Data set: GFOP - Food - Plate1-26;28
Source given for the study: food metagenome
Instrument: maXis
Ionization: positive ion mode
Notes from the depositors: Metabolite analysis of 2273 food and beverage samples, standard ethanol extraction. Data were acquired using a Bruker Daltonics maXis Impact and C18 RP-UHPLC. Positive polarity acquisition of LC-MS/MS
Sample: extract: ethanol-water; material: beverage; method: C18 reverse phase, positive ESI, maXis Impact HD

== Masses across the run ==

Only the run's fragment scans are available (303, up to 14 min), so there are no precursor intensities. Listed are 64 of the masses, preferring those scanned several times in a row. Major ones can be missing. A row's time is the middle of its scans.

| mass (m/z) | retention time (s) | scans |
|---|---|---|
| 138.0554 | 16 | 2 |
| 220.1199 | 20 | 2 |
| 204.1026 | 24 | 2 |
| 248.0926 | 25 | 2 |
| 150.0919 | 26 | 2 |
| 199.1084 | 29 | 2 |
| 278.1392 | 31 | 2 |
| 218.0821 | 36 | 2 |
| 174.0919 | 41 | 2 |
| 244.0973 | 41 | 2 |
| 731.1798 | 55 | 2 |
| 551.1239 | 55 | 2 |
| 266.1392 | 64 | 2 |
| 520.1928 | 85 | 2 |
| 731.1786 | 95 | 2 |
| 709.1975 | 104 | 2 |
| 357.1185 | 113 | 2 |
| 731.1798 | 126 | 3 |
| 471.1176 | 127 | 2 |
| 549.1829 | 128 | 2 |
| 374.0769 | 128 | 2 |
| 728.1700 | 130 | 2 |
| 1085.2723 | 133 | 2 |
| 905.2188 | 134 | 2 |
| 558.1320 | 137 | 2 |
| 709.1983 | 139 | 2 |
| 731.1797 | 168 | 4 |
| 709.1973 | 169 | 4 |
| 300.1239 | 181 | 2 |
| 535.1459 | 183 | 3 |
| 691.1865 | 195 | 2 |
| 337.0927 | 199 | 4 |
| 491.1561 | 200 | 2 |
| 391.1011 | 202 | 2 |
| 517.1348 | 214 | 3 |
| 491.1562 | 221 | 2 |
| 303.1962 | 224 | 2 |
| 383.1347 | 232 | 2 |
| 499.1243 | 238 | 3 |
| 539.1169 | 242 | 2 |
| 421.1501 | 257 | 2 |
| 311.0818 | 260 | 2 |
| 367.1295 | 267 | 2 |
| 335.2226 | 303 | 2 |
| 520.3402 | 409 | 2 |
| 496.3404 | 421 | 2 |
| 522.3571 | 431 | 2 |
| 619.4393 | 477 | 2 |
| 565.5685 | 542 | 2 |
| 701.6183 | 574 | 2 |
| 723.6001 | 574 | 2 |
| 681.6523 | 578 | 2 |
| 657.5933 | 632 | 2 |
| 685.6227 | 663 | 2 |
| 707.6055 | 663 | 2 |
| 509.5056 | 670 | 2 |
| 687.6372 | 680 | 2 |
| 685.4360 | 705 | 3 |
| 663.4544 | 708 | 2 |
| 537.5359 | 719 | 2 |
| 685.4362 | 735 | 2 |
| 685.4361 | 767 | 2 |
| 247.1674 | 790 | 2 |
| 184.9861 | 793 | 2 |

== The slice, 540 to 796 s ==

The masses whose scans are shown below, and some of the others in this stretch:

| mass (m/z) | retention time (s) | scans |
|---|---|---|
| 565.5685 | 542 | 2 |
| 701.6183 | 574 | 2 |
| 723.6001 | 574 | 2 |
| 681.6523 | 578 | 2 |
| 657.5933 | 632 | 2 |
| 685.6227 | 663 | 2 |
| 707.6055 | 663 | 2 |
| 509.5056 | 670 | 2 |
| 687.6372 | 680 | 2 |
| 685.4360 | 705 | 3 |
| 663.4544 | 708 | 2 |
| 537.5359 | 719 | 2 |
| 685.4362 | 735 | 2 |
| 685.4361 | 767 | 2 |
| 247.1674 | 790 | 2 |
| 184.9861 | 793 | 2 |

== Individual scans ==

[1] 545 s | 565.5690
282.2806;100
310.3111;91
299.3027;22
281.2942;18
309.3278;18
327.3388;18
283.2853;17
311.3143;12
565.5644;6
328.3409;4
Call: Likely N-[2-(hexadecanoylamino)ethyl]octadecanamide, CCCCCCCCCCCCCCCCCC(=O)NCCNC(=O)CCCCCCCCCCCCCCC or a close isomer (C36H72N2O2, [M+H]+). Estimated probability 0.73. Likely class: Fatty Acyls.
Annotated peaks:
  282.2806 C18H36NO+
  309.3278 C20H41N2+
  310.3111 C20H40NO+
  327.3388 C20H43N2O+
  565.5644 precursor

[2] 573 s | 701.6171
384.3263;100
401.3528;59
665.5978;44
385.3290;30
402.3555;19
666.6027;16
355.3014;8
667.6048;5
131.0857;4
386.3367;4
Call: Ion formula probably C44H81N2O4+. Estimated probability 0.67.
Possible structures for C44H80N2O4 [M+H]+ (probability):
  CCCCCCC(O)CCCCCCCCCCC(=O)NCc1cccc(CNC(=O)CCCCCCCCCCC(O)CCCCCC)c1 (0.28)
  CCCCCCC(O)CCCCCCCCCCC(=O)NCc1ccc(CNC(=O)CCCCCCCCCCC(O)CCCCCC)cc1 (0.17)
  CCCCCCCC(O)CCCCCCCCCC(=O)NCc1cccc(CNC(=O)CCCCCCCCCC(O)CCCCCCC)c1 (0.03)
  other (0.52)
Annotated peaks:
  131.0857 C10H11+
  355.3014 C25H39O+
  384.3263 C26H42NO+
  401.3528 C26H45N2O+
  665.5978 C44H77N2O2+ loss of 2 H2O

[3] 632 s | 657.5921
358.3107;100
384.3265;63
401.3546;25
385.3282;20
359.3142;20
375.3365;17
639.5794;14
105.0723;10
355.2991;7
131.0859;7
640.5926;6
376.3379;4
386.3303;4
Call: Ion formula probably C42H77N2O3+. Estimated probability 0.61.
Annotated peaks:
  131.0859 C10H11+
  358.3107 C24H40NO+
  384.3265 C26H42NO+
  401.3546 C26H45N2O+

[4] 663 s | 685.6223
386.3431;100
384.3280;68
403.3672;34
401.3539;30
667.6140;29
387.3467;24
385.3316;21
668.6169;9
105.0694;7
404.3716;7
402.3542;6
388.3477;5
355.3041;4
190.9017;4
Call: Ion formula probably C44H81N2O3+. Estimated probability 0.59.
Possible structures for C44H80N2O3 [M+H]+ (probability):
  CCCCCCCCCCCCCCCCCC(=O)NCc1cccc(CNC(=O)CCCCCCCCCCC(O)CCCCCC)c1 (0.26)
  other (0.74)
Annotated peaks:
  105.0694 C8H9+
  384.3280 C26H42NO+
  386.3431 C26H44NO+
  401.3539 C26H45N2O+
  667.6140 C44H79N2O2+ loss of H2O

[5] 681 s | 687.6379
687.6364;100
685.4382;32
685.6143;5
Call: The ion is C42H84N2NaO3+. This ion alone may not settle the call.

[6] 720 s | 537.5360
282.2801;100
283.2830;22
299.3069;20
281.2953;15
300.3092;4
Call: [M+H]+ of C34H68N2O2; a weak lead is N-[2-(hexadecanoylamino)ethyl]hexadecanamide, CCCCCCCCCCCCCCCC(=O)NCCNC(=O)CCCCCCCCCCCCCCC or something close to it. Estimated probability 0.68.
Annotated peaks:
  281.2953 C18H37N2+
  282.2801 C18H36NO+
  299.3069 C18H39N2O+

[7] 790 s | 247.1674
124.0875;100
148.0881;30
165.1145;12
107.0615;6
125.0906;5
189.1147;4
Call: Ion formula probably C12H19N6+. Estimated probability 0.74.
Annotated peaks:
  107.0615 C6H7N2+ loss of C6H12N4
  124.0875 C6H10N3+ loss of C6H9N3
  148.0881 C8H10N3+ loss of C4H9N3
  165.1145 C8H13N4+ loss of C4H6N2

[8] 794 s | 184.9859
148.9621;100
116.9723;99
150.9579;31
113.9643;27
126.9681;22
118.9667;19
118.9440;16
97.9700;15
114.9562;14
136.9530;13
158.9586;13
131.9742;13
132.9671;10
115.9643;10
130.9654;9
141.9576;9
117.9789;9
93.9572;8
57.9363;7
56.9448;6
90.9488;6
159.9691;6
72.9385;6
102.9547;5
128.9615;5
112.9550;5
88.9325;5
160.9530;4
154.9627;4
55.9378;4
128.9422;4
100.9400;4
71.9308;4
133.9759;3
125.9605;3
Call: Reads as inorganic or metal-containing ion. Estimated probability 0.80.

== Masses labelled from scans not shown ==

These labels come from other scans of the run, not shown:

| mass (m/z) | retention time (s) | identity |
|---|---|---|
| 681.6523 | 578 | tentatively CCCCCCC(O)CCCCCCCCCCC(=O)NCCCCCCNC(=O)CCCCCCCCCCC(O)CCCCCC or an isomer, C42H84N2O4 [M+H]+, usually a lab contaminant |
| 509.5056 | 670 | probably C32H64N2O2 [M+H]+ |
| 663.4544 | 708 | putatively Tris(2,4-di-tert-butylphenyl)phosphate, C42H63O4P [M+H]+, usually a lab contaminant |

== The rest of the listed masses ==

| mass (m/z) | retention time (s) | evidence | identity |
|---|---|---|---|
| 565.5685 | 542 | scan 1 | likely N-[2-(hexadecanoylamino)ethyl]octadecanamide or an isomer, C36H72N2O2 [M+H]+, usually a lab contaminant |
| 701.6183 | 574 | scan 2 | tentatively C44H81N2O4+ |
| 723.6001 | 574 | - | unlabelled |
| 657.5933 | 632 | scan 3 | tentatively C42H77N2O3+ |
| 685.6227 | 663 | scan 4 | tentatively C44H81N2O3+ |
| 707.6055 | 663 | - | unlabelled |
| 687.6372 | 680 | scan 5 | probably C42H84N2NaO3+ |
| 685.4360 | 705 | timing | probably [M+Na]+ of the molecule that gives 663.4544 (putatively Tris(2,4-di-tert-butylphenyl)phosphate), usually a lab contaminant |
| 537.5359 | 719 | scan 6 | tentatively N-[2-(hexadecanoylamino)ethyl]hexadecanamide or an isomer, C34H68N2O2 [M+H]+, usually a lab contaminant |
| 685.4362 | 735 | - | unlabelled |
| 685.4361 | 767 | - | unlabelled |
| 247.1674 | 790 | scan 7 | tentatively C12H19N6+ |
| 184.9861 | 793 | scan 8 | probably an inorganic or metal-containing ion |

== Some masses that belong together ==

- At 708 s, 2 masses probably come from one molecule, putatively Tris(2,4-di-tert-butylphenyl)phosphate (C42H63O4P), usually a lab contaminant: 663.4544 [M+H]+ and 685.4360 [M+Na]+.